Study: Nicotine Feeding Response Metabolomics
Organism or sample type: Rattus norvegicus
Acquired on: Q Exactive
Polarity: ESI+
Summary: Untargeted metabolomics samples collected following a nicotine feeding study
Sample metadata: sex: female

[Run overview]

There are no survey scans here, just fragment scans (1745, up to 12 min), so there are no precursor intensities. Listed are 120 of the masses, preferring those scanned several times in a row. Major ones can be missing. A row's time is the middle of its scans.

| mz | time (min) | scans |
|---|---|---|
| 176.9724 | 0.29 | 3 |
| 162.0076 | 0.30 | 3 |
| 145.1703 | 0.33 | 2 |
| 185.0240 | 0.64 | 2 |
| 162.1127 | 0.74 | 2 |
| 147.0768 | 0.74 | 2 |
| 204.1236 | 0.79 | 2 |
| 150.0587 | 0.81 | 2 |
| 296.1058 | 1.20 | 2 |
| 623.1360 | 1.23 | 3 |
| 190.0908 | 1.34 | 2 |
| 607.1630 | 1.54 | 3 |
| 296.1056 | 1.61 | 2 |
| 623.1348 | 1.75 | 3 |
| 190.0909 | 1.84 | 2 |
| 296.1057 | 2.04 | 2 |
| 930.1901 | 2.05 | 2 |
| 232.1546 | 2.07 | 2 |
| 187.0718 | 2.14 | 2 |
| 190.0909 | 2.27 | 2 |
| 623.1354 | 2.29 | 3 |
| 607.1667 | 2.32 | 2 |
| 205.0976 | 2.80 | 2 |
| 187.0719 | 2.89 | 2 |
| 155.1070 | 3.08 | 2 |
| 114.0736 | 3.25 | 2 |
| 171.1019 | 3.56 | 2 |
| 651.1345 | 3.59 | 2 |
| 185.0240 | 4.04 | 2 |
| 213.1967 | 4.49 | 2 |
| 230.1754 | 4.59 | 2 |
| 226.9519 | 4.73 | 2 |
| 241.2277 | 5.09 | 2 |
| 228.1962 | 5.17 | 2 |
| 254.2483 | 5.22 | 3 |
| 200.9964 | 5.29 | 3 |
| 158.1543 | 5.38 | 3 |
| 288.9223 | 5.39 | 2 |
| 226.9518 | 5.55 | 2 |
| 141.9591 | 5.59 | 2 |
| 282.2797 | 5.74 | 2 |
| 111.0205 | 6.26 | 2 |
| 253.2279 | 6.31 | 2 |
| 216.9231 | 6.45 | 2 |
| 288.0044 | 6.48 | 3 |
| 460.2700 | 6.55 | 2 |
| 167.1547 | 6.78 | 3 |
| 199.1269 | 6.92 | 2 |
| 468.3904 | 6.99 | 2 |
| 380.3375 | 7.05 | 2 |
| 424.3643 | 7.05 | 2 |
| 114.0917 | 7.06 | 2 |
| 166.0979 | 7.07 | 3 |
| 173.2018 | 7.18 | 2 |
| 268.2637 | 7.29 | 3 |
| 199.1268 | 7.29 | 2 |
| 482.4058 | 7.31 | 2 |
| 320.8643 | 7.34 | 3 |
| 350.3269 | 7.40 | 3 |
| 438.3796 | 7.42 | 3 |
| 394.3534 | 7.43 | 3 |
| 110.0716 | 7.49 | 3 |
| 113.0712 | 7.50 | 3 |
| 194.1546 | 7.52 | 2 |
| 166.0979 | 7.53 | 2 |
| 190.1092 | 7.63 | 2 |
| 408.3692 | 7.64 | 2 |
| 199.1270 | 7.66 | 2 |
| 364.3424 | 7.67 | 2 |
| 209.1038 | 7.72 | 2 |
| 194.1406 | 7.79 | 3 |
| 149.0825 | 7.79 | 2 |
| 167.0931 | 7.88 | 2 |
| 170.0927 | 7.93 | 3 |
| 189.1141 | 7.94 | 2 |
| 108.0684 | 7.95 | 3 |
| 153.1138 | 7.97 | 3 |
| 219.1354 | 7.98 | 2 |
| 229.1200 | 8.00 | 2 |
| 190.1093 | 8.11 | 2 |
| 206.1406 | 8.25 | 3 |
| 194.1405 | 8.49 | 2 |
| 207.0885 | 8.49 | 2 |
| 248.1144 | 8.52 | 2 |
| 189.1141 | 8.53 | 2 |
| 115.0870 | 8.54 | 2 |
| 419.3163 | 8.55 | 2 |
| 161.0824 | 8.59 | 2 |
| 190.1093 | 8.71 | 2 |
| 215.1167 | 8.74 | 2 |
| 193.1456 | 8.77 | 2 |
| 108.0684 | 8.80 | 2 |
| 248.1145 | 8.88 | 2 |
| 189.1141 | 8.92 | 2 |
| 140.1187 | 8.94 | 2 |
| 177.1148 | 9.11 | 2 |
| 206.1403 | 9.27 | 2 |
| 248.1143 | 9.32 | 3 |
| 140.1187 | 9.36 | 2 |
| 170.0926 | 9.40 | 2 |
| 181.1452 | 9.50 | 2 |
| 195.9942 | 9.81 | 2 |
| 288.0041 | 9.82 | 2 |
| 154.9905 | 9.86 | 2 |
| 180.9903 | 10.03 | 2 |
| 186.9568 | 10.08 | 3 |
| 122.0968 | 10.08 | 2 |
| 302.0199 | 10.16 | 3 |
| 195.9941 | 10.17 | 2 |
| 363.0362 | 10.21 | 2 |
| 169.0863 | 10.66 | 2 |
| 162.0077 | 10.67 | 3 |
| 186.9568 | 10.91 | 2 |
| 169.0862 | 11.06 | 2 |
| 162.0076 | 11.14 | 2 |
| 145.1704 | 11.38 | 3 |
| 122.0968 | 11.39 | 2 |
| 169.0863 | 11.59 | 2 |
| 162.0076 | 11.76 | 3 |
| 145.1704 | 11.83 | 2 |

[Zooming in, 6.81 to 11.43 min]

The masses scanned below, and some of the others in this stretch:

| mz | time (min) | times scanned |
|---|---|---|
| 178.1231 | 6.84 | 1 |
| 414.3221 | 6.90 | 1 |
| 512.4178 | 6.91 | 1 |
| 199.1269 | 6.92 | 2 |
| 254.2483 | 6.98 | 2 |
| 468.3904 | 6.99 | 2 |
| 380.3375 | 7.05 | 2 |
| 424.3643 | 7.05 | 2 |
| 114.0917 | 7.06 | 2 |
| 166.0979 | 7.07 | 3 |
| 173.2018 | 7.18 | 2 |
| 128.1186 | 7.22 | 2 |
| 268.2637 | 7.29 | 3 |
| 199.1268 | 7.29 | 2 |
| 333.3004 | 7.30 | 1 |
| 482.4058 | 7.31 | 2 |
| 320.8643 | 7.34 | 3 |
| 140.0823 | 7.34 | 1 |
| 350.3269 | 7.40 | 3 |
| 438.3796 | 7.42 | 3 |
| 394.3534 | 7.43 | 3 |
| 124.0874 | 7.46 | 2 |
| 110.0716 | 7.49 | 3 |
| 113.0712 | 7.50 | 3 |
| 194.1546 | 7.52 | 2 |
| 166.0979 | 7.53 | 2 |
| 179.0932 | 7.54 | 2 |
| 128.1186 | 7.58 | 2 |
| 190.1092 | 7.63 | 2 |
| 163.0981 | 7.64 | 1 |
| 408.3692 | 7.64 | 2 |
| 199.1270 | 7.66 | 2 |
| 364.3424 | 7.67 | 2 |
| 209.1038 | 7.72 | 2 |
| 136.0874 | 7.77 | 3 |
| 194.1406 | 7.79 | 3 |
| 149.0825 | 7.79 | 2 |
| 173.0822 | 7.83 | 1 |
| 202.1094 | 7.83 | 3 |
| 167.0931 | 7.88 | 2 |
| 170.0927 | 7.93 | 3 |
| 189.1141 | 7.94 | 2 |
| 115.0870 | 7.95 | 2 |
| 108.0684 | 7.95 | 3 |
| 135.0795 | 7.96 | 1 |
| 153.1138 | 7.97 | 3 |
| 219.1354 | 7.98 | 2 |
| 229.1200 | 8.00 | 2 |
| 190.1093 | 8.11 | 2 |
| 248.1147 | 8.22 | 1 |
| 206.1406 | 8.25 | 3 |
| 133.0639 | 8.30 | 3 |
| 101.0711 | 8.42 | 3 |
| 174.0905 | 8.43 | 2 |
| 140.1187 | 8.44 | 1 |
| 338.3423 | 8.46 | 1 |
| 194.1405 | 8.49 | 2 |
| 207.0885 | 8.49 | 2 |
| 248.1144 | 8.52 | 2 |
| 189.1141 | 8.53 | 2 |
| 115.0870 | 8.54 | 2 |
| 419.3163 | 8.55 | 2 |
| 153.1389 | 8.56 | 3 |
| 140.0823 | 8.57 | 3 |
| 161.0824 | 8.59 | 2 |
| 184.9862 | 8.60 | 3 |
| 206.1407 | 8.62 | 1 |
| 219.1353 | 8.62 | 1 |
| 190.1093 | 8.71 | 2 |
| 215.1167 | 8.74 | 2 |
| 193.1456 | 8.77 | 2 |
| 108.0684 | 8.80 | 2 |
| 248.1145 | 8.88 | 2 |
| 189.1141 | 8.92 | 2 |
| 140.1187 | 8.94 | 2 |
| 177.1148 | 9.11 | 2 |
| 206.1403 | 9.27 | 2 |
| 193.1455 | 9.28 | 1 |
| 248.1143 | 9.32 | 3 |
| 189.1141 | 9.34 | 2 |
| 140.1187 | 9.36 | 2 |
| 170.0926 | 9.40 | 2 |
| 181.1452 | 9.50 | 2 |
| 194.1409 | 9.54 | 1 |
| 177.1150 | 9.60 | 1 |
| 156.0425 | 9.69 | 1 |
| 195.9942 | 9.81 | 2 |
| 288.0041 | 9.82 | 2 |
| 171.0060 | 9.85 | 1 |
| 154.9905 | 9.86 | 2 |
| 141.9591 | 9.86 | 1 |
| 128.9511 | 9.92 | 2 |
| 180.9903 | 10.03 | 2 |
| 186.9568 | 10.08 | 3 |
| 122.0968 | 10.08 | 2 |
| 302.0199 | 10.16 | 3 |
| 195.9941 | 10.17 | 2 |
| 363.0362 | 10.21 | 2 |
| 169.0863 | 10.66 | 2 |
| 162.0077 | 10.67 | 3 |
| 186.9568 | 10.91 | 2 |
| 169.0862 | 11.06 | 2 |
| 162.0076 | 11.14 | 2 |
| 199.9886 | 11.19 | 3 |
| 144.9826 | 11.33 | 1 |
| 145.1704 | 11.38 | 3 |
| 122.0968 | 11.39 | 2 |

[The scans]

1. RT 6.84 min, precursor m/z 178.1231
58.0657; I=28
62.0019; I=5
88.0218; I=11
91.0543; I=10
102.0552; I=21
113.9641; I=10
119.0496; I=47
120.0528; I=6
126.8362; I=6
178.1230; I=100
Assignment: Ion formula C11H16NO+; adduct and structure open. Confidence 1.00.
Structure candidates for C11H16NO [M]+, most likely first:
trimethyl(phenacyl)azanium, C[N+](C)(C)CC(=O)c1ccccc1: 0.26
(2-formylphenyl)methyl-trimethylazanium, C[N+](C)(C)Cc1ccccc1C=O: 0.20
(3-formylphenyl)methyl-trimethylazanium, C[N+](C)(C)Cc1cccc(C=O)c1: 0.13
[(E)-2-(4-hydroxyphenyl)ethenyl]-trimethylazanium, C[N+](C)(C)C=Cc1ccc(O)cc1: 0.12
(4-formylphenyl)methyl-trimethylazanium, C[N+](C)(C)Cc1ccc(C=O)cc1: 0.05
something else: 0.24
Assigned peaks:
178.1230 C11H16NO+ precursor
119.0496 C8H7O+ (loss of C3H9N)
91.0543 C7H7+ (loss of C4H9NO)
62.0019 C4N+ (loss of C7H16O)
58.0657 C3H8N+ (loss of C8H8O)

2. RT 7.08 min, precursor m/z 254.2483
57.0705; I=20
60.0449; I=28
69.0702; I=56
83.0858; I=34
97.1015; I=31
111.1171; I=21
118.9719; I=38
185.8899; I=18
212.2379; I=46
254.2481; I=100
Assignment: Ion formula C16H32NO+; adduct and structure open. Confidence 1.00.
Structure candidates, most likely first:
N-[(Z)-tetradec-9-enyl]acetamide, CCCCC=CCCCCCCCCNC(C)=O as [M+H]+: 0.17
N-(3-hydroxytetradecan-2-yl)acetamide, CCCCCCCCCCCC(O)C(C)NC(C)=O as [M+H-H2O]+: 0.11
something else: 0.72
Assigned peaks:
254.2481 C16H32NO+ precursor
212.2379 C14H30N+ (loss of C2H2O)
111.1171 C8H15+ (loss of C8H17NO)
97.1015 C7H13+ (loss of C9H19NO)
83.0858 C6H11+ (loss of C10H21NO)
69.0702 C5H9+ (loss of C11H23NO)
60.0449 C2H6NO+ (loss of C14H26)
57.0705 C4H9+ (loss of C12H23NO)

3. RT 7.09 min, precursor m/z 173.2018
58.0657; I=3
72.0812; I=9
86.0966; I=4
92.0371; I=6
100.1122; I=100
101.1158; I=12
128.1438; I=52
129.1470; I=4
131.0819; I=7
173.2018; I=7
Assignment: C10H25N2+; most likely C10H24N2 as [M+H]+. No structure assigned. Confidence 0.97.
Structure candidates for C10H24N2 [M+H]+, most likely first:
1-N,1-N,3-N-triethylbutane-1,3-diamine, CCNC(C)CCN(CC)CC: 0.14
something else: 0.86
Assigned peaks:
173.2018 C10H25N2+ precursor
128.1438 C8H18N+ (loss of C2H7N)
100.1122 C6H14N+ (loss of C4H11N)
86.0966 C5H12N+ (loss of C5H13N)
72.0812 C4H10N+ (loss of C6H15N)

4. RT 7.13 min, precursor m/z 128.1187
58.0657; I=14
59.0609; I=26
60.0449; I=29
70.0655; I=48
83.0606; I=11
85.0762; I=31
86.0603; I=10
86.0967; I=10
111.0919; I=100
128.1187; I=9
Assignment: Ion formula C6H14N3+; adduct and structure open. Confidence 1.00.
Structure candidates for C6H13N3 [M+H]+, most likely first:
2-(2-methyl-4,5-dihydroimidazol-1-yl)ethanamine, CC1=NCCN1CCN: 0.10
something else: 0.90
Assigned peaks:
128.1187 C6H14N3+ precursor
111.0919 C6H11N2+ (loss of NH3)
86.0967 C5H12N+ (loss of CH2N2)
85.0762 C4H9N2+ (loss of C2H5N)
83.0606 C4H7N2+ (loss of C2H7N)
70.0655 C4H8N+ (loss of C2H6N2)
59.0609 C2H7N2+ (loss of C4H7N)
58.0657 C3H8N+ (loss of C3H6N2)

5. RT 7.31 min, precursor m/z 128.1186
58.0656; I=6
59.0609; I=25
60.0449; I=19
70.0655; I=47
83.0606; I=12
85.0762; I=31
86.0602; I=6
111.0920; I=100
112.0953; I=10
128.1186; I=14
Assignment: Ion formula C6H14N3+; adduct and structure open. Confidence 1.00.
Structure candidates for C6H13N3 [M+H]+, most likely first:
2-(2-methyl-4,5-dihydroimidazol-1-yl)ethanamine, CC1=NCCN1CCN: 0.10
something else: 0.90
Assigned peaks:
128.1186 C6H14N3+ precursor
111.0920 C6H11N2+ (loss of NH3)
85.0762 C4H9N2+ (loss of C2H5N)
83.0606 C4H7N2+ (loss of C2H7N)
70.0655 C4H8N+ (loss of C2H6N2)
59.0609 C2H7N2+ (loss of C4H7N)
58.0656 C3H8N+ (loss of C3H6N2)

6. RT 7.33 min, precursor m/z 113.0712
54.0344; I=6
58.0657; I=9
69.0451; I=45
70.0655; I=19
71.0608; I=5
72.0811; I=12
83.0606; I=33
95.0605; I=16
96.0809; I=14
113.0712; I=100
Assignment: Ion formula C5H9N2O+; adduct and structure open. Confidence 1.00.
Assigned peaks:
113.0712 C5H9N2O+ precursor
95.0605 C5H7N2+ (loss of H2O)
83.0606 C4H7N2+ (loss of CH2O)
71.0608 C3H7N2+ (loss of C2H2O)
70.0655 C4H8N+ (loss of HNCO)
69.0451 C3H5N2+ (loss of C2H4O)
58.0657 C3H8N+ (loss of C2HNO)
54.0344 C3H4N+ (loss of C2H5NO)

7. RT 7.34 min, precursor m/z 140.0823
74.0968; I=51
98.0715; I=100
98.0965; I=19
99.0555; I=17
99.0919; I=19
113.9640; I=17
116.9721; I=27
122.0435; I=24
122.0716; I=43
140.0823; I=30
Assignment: C6H10N3O+; most likely C6H9N3O as [M+H]+. No structure assigned. Confidence 0.91.
Assigned peaks:
140.0823 C6H10N3O+ precursor
122.0716 C6H8N3+ (loss of H2O)
99.0555 C4H7N2O+ (loss of C2H3N)
98.0715 C4H8N3+ (loss of C2H2O)

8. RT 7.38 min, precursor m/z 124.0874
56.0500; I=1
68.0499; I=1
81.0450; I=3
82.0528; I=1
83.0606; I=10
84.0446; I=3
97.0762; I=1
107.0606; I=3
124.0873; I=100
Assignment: Ion formula C6H10N3+; adduct and structure open. Confidence 1.00.
Assigned peaks:
124.0873 C6H10N3+ precursor
107.0606 C6H7N2+ (loss of NH3)
97.0762 C5H9N2+ (loss of HCN)
83.0606 C4H7N2+ (loss of C2H3N)
81.0450 C4H5N2+ (loss of C2H5N)
68.0499 C4H6N+ (loss of C2H4N2)
56.0500 C3H6N+ (loss of C3H4N2)

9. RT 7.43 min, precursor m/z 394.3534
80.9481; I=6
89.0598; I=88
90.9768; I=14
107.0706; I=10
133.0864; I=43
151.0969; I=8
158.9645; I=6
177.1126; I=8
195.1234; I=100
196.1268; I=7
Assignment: C21H48NO5+; most likely C21H44O5 as [M+NH4]+. No structure assigned. Confidence 0.97.
Structure candidates for C21H44O5 [M+NH4]+, most likely first:
2-[2-[2-(2-tridecoxyethoxy)ethoxy]ethoxy]ethanol, CCCCCCCCCCCCCOCCOCCOCCOCCO: 0.13
2-[2-[2-(2-tridecan-7-yloxyethoxy)ethoxy]ethoxy]ethanol, CCCCCCC(CCCCCC)OCCOCCOCCOCCO: 0.06
CCCCCCCCCCCC(C)OCCOCCOCCOCCO (in silico): 0.04
something else: 0.77
Assigned peaks:
195.1234 C8H19O5+ (loss of C13H29N)
151.0969 C6H15O4+
107.0706 C4H11O3+

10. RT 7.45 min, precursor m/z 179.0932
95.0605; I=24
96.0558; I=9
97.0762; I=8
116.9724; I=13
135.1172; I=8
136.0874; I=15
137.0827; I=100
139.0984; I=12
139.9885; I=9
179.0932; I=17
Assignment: Ion formula C8H11N4O+; adduct and structure open. Confidence 0.96.
Assigned peaks:
179.0932 C8H11N4O+ precursor
137.0827 C6H9N4+ (loss of C2H2O)
136.0874 C7H10N3+ (loss of HNCO)
97.0762 C5H9N2+ (loss of C3H2N2O)
96.0558 C4H6N3+ (loss of C4H5NO)
95.0605 C5H7N2+ (loss of C3H4N2O)

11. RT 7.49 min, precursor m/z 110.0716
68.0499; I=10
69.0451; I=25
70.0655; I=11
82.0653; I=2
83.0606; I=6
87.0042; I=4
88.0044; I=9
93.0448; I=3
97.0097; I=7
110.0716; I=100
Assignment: Ion formula C5H8N3+; adduct and structure open. Confidence 1.00.
Assigned peaks:
110.0716 C5H8N3+ precursor
93.0448 C5H5N2+ (loss of NH3)
83.0606 C4H7N2+ (loss of HCN)
70.0655 C4H8N+ (loss of CN2)
69.0451 C3H5N2+ (loss of C2H3N)
68.0499 C4H6N+ (loss of CH2N2)

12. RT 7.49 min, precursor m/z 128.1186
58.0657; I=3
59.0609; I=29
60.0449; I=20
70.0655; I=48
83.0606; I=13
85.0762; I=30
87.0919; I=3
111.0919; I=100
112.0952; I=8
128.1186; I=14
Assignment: Ion formula C6H14N3+; adduct and structure open. Confidence 1.00.
Structure candidates for C6H13N3 [M+H]+, most likely first:
2-(2-methyl-4,5-dihydroimidazol-1-yl)ethanamine, CC1=NCCN1CCN: 0.10
something else: 0.90
Assigned peaks:
128.1186 C6H14N3+ precursor
111.0919 C6H11N2+ (loss of NH3)
85.0762 C4H9N2+ (loss of C2H5N)
83.0606 C4H7N2+ (loss of C2H7N)
70.0655 C4H8N+ (loss of C2H6N2)
59.0609 C2H7N2+ (loss of C4H7N)

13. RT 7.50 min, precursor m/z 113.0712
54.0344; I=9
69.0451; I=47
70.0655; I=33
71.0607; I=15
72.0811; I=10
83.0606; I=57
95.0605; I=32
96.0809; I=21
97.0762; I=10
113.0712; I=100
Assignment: C5H9N2O+; most likely C5H8N2O as [M+H]+. No structure assigned. Confidence 0.75.
Assigned peaks:
113.0712 C5H9N2O+ precursor
95.0605 C5H7N2+ (loss of H2O)
83.0606 C4H7N2+ (loss of CH2O)
71.0607 C3H7N2+ (loss of C2H2O)
70.0655 C4H8N+ (loss of HNCO)
69.0451 C3H5N2+ (loss of C2H4O)
54.0344 C3H4N+ (loss of C2H5NO)

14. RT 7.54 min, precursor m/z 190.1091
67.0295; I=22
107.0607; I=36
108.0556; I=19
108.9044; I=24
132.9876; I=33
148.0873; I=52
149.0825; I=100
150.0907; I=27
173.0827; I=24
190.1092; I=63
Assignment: Ion formula C9H12N5+; adduct and structure open. Confidence 0.99.
Assigned peaks:
190.1092 C9H12N5+ precursor
173.0827 C9H9N4+ (loss of NH3)
150.0907 C7H10N4+•
149.0825 C7H9N4+ (loss of C2H3N)
148.0873 C8H10N3+ (loss of CH2N2)
108.0556 C5H6N3+ (loss of C4H6N2)
107.0607 C6H7N2+ (loss of C3H5N3)
67.0295 C3H3N2+ (loss of C6H9N3)

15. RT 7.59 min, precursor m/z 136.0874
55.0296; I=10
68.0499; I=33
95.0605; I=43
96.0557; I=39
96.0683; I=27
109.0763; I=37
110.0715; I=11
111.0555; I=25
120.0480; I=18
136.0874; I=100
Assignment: Ion formula C7H10N3+; adduct and structure open. Confidence 0.94.
Assigned peaks:
136.0874 C7H10N3+ precursor
110.0715 C5H8N3+ (loss of C2H2)
109.0763 C6H9N2+ (loss of HCN)
96.0557 C4H6N3+ (loss of C3H4)
95.0605 C5H7N2+ (loss of C2H3N)
68.0499 C4H6N+ (loss of C3H4N2)
55.0296 C2H3N2+ (loss of C5H7N)

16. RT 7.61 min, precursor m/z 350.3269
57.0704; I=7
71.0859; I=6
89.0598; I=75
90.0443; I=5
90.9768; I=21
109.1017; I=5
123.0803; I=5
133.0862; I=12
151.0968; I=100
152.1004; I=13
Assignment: C19H44NO4+; most likely C19H40O4 as [M+NH4]+. No structure assigned. Confidence 0.94. Class: Organooxygen compounds.
Structure candidates for C19H40O4 [M+NH4]+, most likely first:
2-[2-(2-tridecoxyethoxy)ethoxy]ethanol, CCCCCCCCCCCCCOCCOCCOCCO: 0.50
2-[2-(2-tridecan-2-yloxyethoxy)ethoxy]ethanol, CCCCCCCCCCCC(C)OCCOCCOCCO: 0.09
something else: 0.41
Assigned peaks:
151.0968 C6H15O4+ (loss of C13H29N)
123.0803 C8H11O+
109.1017 C8H13+
71.0859 C5H11+
57.0704 C4H9+

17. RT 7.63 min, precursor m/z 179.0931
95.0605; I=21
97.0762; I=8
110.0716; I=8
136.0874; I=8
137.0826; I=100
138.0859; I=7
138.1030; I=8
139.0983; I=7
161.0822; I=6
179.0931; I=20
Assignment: Ion formula C8H11N4O+; adduct and structure open. Confidence 0.96.
Assigned peaks:
179.0931 C8H11N4O+ precursor
161.0822 C8H9N4+ (loss of H2O)
137.0826 C6H9N4+ (loss of C2H2O)
136.0874 C7H10N3+ (loss of HNCO)
110.0716 C5H8N3+ (loss of C3H3NO)
97.0762 C5H9N2+ (loss of C3H2N2O)
95.0605 C5H7N2+ (loss of C3H4N2O)

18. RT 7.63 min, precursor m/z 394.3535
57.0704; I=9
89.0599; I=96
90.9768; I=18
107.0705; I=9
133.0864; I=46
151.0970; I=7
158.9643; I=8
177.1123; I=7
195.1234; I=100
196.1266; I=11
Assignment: C21H48NO5+; most likely C21H44O5 as [M+NH4]+. No structure assigned. Confidence 0.96.
Structure candidates for C21H44O5 [M+NH4]+, most likely first:
2-[2-[2-(2-tridecoxyethoxy)ethoxy]ethoxy]ethanol, CCCCCCCCCCCCCOCCOCCOCCOCCO: 0.13
2-[2-[2-(2-tridecan-7-yloxyethoxy)ethoxy]ethoxy]ethanol, CCCCCCC(CCCCCC)OCCOCCOCCOCCO: 0.06
CCCCCCCCCCCC(C)OCCOCCOCCOCCO (in silico): 0.04
something else: 0.77
Assigned peaks:
195.1234 C8H19O5+ (loss of C13H29N)
151.0970 C6H15O4+
107.0705 C4H11O3+
57.0704 C4H9+

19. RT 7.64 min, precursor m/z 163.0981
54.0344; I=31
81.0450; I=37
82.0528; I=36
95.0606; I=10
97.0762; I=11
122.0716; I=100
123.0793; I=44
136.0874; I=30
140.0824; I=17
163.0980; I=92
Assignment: Ion formula C8H11N4+; adduct and structure open. Confidence 1.00.
Assigned peaks:
163.0980 C8H11N4+ precursor
136.0874 C7H10N3+ (loss of HCN)
123.0793 C6H9N3+•
122.0716 C6H8N3+ (loss of C2H3N)
97.0762 C5H9N2+ (loss of C3H2N2)
95.0606 C5H7N2+ (loss of C3H4N2)
81.0450 C4H5N2+ (loss of C4H6N2)
54.0344 C3H4N+ (loss of C5H7N3)

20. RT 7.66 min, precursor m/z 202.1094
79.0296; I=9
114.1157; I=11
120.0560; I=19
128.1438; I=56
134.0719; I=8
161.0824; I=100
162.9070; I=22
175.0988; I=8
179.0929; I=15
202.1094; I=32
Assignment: Ion formula C10H12N5+; adduct and structure open. Confidence 0.98.
Assigned peaks:
202.1094 C10H12N5+ precursor
175.0988 C9H11N4+ (loss of HCN)
161.0824 C8H9N4+ (loss of C2H3N)
134.0719 C7H8N3+ (loss of C3H4N2)
120.0560 C6H6N3+ (loss of C4H6N2)
79.0296 C4H3N2+ (loss of C6H9N3)

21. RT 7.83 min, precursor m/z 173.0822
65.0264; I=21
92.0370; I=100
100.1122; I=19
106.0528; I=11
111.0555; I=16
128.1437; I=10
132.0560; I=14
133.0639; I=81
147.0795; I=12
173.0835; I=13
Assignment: Ion formula C9H9N4+; adduct and structure open. Possibly formed in the source. Confidence 0.92.
Assigned peaks:
173.0835 C9H9N4+ precursor
147.0795 C8H9N3+•
133.0639 C7H7N3+•
132.0560 C7H6N3+ (loss of C2H3N)
106.0528 C6H6N2+•
92.0370 C5H4N2+•
65.0264 C4H3N+•

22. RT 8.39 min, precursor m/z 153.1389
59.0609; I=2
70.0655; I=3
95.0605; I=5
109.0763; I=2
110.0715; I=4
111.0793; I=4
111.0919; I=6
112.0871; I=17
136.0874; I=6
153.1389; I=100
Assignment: Ion formula C9H17N2+; adduct and structure open. A better scan would help confirm this.

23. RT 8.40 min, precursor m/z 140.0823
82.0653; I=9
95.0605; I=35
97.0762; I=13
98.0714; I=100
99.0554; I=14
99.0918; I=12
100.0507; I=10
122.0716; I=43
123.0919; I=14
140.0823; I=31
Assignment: C6H10N3O+; most likely C6H9N3O as [M+H]+. No structure assigned. Confidence 0.84.
Assigned peaks:
140.0823 C6H10N3O+ precursor
122.0716 C6H8N3+ (loss of H2O)
100.0507 C3H6N3O+ (loss of C3H4)
99.0554 C4H7N2O+ (loss of C2H3N)
98.0714 C4H8N3+ (loss of C2H2O)
97.0762 C5H9N2+ (loss of HNCO)
95.0605 C5H7N2+ (loss of CH3NO)
82.0653 C5H8N+ (loss of CH2N2O)

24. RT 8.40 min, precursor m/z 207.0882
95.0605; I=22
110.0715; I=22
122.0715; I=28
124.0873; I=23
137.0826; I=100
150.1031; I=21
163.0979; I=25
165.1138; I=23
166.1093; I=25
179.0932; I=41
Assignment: Ion formula C9H11N4O2+; adduct and structure open. A better scan would help confirm this. Confidence 0.95.
Assigned peaks:
179.0932 C8H11N4O+ (loss of CO)
163.0979 C8H11N4+ (loss of CO2)
137.0826 C6H9N4+ (loss of C3H2O2)
124.0873 C6H10N3+ (loss of C3HNO2)
122.0715 C6H8N3+ (loss of C3H3NO2)
110.0715 C5H8N3+ (loss of C4H3NO2)
95.0605 C5H7N2+ (loss of C4H4N2O2)

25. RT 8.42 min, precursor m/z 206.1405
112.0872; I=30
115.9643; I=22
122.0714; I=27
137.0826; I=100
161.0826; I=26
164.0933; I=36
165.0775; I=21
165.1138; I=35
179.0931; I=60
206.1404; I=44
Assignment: Best ion formula, uncertain: C10H16N5+. Confidence 0.68.
Assigned peaks:
206.1404 C10H16N5+ precursor
165.1138 C8H13N4+ (loss of C2H3N)
164.0933 C7H10N5+ (loss of C3H6)
161.0826 C8H9N4+ (loss of C2H7N)
137.0826 C6H9N4+ (loss of C4H7N)
122.0714 C6H8N3+ (loss of C4H8N2)
112.0872 C5H10N3+ (loss of C5H6N2)

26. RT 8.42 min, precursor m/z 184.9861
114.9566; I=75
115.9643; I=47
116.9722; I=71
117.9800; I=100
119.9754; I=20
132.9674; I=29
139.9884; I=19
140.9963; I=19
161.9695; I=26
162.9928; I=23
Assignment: Reads as inorganic or metal-containing ion. A better scan would help confirm this. Confidence 0.78.

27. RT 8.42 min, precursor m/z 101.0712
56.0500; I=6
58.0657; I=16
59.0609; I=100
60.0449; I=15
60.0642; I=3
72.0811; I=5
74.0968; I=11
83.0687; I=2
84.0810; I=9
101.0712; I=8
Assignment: C4H9N2O+; most likely C4H8N2O as [M+H]+. No structure assigned. Confidence 0.81.
Assigned peaks:
101.0712 C4H9N2O+ precursor
60.0449 C2H6NO+ (loss of C2H3N)
59.0609 C2H7N2+ (loss of C2H2O)
58.0657 C3H8N+ (loss of HNCO)
56.0500 C3H6N+ (loss of CH3NO)

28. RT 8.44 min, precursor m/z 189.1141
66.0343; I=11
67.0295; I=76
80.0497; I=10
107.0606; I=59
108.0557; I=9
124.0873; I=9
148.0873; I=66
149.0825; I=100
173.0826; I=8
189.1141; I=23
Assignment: Best ion formula, uncertain: C10H13N4+. Confidence 0.69.
Assigned peaks:
189.1141 C10H13N4+ precursor
173.0826 C9H9N4+ (loss of CH4)
149.0825 C7H9N4+ (loss of C3H4)
148.0873 C8H10N3+ (loss of C2H3N)
124.0873 C6H10N3+ (loss of C4H3N)
108.0557 C5H6N3+ (loss of C5H7N)
107.0606 C6H7N2+ (loss of C4H6N2)
80.0497 C5H6N+ (loss of C5H7N3)
67.0295 C3H3N2+ (loss of C7H10N2)
66.0343 C4H4N+ (loss of C6H9N3)

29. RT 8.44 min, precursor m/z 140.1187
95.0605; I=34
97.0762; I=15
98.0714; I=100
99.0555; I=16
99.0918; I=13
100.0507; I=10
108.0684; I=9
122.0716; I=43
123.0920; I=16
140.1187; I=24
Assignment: C7H14N3+; most likely C7H13N3 as [M+H]+. No structure assigned. Confidence 0.87.
Assigned peaks:
140.1187 C7H14N3+ precursor
123.0920 C7H11N2+ (loss of NH3)
99.0918 C5H11N2+ (loss of C2H3N)
98.0714 C4H8N3+ (loss of C3H6)
97.0762 C5H9N2+ (loss of C2H5N)
95.0605 C5H7N2+ (loss of C2H7N)

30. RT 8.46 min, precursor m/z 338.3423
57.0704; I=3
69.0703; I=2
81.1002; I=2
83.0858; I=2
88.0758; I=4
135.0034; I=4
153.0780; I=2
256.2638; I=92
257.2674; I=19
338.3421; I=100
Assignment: [M+H]+ of C22H43NO; probably N-cyclohexylhexadecanamide, CCCCCCCCCCCCCCCC(=O)NC1CCCCC1 or a near isomer. Confidence 0.74.
Assigned peaks:
338.3421 C22H44NO+ precursor
256.2638 C16H34NO+ (loss of C6H10)
88.0758 C4H10NO+

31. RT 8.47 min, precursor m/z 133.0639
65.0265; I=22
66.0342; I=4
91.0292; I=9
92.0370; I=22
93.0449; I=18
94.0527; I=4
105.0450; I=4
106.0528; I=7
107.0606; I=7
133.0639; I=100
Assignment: Mass differences fit HCN to 106.0528. Small ions: 105.0450 C6H5N2+, 93.0449 C5H5N2+, 91.0292 C5H3N2+, 66.0342 C4H4N+. No formula scored well. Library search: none.

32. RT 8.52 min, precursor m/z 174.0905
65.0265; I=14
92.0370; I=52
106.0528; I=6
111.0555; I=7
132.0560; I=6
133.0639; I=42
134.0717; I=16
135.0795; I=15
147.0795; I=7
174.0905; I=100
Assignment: Mass differences fit HCN to 147.0795. Small ions: 134.0717 C7H8N3+, 132.0560 C7H6N3+. No formula scored well. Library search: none.

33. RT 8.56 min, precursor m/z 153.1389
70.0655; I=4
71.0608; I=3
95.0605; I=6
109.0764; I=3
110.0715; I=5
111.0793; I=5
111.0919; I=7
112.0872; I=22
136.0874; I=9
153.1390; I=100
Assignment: Ion formula C9H17N2+; adduct and structure open.

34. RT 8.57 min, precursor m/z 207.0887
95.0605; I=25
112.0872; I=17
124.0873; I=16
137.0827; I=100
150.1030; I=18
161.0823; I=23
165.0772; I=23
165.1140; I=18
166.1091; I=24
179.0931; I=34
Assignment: Best ion formula, uncertain: C9H11N4O2+. A better scan would help confirm this. Confidence 0.57.
Assigned peaks:
179.0931 C8H11N4O+ (loss of CO)
165.0772 C7H9N4O+ (loss of C2H2O)
161.0823 C8H9N4+ (loss of CH2O2)
137.0827 C6H9N4+ (loss of C3H2O2)
124.0873 C6H10N3+ (loss of C3HNO2)
95.0605 C5H7N2+ (loss of C4H4N2O2)

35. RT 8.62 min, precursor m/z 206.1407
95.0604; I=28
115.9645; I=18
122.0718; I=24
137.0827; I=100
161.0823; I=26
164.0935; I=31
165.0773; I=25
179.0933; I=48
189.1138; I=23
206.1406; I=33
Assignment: Best ion formula, uncertain: C10H16N5+. Confidence 0.68.
Assigned peaks:
206.1406 C10H16N5+ precursor
189.1138 C10H13N4+ (loss of NH3)
164.0935 C7H10N5+ (loss of C3H6)
161.0823 C8H9N4+ (loss of C2H7N)
137.0827 C6H9N4+ (loss of C4H7N)
122.0718 C6H8N3+ (loss of C4H8N2)
95.0604 C5H7N2+ (loss of C5H9N3)

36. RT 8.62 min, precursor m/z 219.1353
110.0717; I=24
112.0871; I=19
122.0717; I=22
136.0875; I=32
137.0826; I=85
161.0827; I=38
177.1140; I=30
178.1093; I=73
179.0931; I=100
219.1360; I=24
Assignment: Ion formula C10H15N6+; adduct and structure open. Confidence 0.97.
Assigned peaks:
219.1360 C10H15N6+ precursor
178.1093 C8H12N5+ (loss of C2H3N)
161.0827 C8H9N4+ (loss of C2H6N2)
137.0826 C6H9N4+ (loss of C4H6N2)
136.0875 C7H10N3+ (loss of C3H5N3)
122.0717 C6H8N3+ (loss of C4H7N3)
112.0871 C5H10N3+ (loss of C5H5N3)
110.0717 C5H8N3+ (loss of C5H7N3)

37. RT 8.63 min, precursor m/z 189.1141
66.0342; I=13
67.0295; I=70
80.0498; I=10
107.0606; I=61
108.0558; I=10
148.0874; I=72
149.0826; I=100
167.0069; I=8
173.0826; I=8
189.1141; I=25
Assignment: Best ion formula, uncertain: C10H13N4+. Confidence 0.69.
Assigned peaks:
189.1141 C10H13N4+ precursor
173.0826 C9H9N4+ (loss of CH4)
149.0826 C7H9N4+ (loss of C3H4)
148.0874 C8H10N3+ (loss of C2H3N)
108.0558 C5H6N3+ (loss of C5H7N)
107.0606 C6H7N2+ (loss of C4H6N2)
80.0498 C5H6N+ (loss of C5H7N3)
67.0295 C3H3N2+ (loss of C7H10N2)
66.0342 C4H4N+ (loss of C6H9N3)

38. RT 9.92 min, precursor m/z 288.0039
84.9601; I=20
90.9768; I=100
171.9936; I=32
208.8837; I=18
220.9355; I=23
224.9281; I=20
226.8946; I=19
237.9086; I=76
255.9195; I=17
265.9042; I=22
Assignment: Reads as inorganic or metal-containing ion. Confidence 0.80.

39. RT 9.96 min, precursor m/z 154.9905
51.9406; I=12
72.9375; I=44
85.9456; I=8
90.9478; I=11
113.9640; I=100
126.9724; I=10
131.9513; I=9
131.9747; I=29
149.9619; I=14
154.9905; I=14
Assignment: Reads as inorganic or metal-containing ion. Confidence 0.80.

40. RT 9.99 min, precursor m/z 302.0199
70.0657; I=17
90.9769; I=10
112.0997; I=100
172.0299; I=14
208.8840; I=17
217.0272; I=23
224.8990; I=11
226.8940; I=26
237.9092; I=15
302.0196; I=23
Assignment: Small ions: 70.0657 C4H8N+. No formula scored well. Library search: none.

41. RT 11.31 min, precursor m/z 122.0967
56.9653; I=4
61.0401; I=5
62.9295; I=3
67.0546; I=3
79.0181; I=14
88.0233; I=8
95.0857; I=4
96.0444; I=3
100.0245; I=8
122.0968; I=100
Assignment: Ion formula C8H12N+; adduct and structure open. A better scan would help confirm this.

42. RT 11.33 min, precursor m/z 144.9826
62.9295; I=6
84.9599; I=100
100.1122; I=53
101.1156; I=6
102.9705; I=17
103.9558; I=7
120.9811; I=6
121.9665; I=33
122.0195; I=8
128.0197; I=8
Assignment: Reads as inorganic or metal-containing ion. Confidence 0.80.

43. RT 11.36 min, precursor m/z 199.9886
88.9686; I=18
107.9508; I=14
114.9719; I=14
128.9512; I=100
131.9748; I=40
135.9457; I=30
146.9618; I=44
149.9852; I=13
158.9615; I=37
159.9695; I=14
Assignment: Reads as inorganic or metal-containing ion. Confidence 0.80.

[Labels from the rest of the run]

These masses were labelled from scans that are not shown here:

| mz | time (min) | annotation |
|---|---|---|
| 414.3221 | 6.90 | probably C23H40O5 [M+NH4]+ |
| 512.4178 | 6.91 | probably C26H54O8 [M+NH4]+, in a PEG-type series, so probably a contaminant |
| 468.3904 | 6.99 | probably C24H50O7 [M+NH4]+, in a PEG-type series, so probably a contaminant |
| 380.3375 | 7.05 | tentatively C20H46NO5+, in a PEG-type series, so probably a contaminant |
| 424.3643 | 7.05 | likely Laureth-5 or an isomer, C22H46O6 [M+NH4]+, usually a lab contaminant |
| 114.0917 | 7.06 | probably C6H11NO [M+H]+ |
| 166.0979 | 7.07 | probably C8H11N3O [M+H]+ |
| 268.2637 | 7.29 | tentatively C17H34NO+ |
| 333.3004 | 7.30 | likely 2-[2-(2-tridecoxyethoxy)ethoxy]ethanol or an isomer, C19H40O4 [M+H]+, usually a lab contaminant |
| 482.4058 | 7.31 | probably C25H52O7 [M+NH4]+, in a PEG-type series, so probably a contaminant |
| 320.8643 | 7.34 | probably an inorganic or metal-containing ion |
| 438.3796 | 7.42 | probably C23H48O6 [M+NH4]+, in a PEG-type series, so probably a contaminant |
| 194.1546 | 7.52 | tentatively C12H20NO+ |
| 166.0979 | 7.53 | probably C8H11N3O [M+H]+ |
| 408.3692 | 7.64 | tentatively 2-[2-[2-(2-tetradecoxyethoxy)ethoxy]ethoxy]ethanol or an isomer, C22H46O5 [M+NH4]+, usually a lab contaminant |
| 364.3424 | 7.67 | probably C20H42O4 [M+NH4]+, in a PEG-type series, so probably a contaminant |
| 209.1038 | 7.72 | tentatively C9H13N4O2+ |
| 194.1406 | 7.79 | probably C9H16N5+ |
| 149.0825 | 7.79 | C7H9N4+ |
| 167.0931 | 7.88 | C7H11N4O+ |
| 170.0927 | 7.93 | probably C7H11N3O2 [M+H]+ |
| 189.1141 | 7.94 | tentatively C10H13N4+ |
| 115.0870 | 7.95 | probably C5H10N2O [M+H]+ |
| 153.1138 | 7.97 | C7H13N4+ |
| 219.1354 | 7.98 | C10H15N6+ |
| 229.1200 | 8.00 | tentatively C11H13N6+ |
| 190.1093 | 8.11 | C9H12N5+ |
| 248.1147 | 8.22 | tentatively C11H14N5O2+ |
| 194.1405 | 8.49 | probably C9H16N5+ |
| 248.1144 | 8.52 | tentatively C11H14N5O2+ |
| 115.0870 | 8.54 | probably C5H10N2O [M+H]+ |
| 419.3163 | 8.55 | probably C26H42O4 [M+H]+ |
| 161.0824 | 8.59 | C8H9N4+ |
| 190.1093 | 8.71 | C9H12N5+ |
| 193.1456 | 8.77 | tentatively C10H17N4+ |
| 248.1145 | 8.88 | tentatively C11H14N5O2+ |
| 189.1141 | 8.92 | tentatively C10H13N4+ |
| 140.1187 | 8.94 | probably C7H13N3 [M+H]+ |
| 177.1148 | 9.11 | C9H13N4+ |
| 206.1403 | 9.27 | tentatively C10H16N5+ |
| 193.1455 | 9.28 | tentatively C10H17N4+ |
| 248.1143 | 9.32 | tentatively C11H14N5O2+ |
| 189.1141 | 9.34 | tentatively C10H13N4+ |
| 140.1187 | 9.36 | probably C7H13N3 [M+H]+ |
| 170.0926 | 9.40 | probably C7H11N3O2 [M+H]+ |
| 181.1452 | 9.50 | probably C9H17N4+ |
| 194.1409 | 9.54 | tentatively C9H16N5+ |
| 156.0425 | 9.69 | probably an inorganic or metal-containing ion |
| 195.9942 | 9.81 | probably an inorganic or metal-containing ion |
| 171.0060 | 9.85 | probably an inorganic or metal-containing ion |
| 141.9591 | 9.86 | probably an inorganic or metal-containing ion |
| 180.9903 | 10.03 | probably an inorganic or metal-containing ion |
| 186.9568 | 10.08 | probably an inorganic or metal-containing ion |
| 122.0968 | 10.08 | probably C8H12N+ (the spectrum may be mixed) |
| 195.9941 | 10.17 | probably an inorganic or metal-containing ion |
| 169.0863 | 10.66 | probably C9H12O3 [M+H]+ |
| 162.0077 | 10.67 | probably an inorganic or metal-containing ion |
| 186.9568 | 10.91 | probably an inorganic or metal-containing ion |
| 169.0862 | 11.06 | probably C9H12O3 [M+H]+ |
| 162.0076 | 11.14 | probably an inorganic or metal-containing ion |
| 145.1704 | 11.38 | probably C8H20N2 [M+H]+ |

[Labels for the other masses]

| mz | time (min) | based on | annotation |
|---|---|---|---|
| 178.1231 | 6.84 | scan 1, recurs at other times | C11H16NO+ (perhaps background, or a peak's tail) |
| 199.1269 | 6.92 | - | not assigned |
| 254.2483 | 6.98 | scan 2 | C16H32NO+ |
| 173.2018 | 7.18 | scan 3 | probably C10H24N2 [M+H]+ |
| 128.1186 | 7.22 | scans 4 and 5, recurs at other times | C6H14N3+ (perhaps background, or a peak's tail) |
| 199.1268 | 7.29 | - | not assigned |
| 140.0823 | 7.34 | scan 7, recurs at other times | probably C6H9N3O [M+H]+ (perhaps background, or a peak's tail) |
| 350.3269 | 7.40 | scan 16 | probably C19H40O4 [M+NH4]+, in a PEG-type series, so probably a contaminant |
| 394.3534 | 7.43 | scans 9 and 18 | probably C21H44O5 [M+NH4]+, in a PEG-type series, so probably a contaminant |
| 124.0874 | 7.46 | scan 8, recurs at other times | C6H10N3+ (perhaps background, or a peak's tail) |
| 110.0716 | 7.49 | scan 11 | C5H8N3+ |
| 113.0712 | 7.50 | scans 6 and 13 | probably C5H8N2O [M+H]+ |
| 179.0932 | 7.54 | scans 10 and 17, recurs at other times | C8H11N4O+ (perhaps background, or a peak's tail) |
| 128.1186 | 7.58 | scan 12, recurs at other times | C6H14N3+ (perhaps background, or a peak's tail) |
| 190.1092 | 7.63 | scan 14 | C9H12N5+ |
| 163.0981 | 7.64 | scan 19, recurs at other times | C8H11N4+ (perhaps background, or a peak's tail) |
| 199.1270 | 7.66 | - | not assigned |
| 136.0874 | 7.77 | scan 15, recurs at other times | C7H10N3+ (perhaps background, or a peak's tail) |
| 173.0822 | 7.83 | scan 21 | probably C9H9N4+ |
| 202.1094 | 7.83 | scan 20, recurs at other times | C10H12N5+ (perhaps background, or a peak's tail) |
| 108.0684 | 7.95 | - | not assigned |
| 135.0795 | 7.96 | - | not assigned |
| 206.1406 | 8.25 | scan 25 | tentatively C10H16N5+ |
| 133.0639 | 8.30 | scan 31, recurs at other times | not assigned (perhaps background, or a peak's tail) |
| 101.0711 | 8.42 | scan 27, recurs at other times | probably C4H8N2O [M+H]+ (perhaps background, or a peak's tail) |
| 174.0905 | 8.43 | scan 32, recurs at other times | not assigned (perhaps background, or a peak's tail) |
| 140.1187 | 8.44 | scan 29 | probably C7H13N3 [M+H]+ |
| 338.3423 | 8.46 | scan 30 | likely N-cyclohexylhexadecanamide or an isomer, C22H43NO [M+H]+, usually a lab contaminant |
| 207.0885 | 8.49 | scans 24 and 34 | probably C9H11N4O2+ |
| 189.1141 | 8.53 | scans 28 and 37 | tentatively C10H13N4+ |
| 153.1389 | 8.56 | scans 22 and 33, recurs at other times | probably C9H17N2+ (perhaps background, or a peak's tail) |
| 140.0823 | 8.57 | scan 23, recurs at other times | probably C6H9N3O [M+H]+ (perhaps background, or a peak's tail) |
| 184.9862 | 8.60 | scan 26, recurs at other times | probably an inorganic or metal-containing ion (perhaps background, or a peak's tail) |
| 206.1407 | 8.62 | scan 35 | tentatively C10H16N5+ |
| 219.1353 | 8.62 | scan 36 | C10H15N6+ |
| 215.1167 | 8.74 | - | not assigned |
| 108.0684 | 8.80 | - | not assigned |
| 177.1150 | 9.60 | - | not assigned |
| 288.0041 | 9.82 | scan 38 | probably an inorganic or metal-containing ion |
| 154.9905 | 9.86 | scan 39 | probably an inorganic or metal-containing ion |
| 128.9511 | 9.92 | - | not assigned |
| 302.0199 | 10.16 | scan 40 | not assigned |
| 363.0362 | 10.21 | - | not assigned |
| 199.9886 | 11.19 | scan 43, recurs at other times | probably an inorganic or metal-containing ion (perhaps background, or a peak's tail) |
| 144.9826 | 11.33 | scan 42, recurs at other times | probably an inorganic or metal-containing ion (perhaps background, or a peak's tail) |
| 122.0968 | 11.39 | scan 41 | probably C8H12N+ |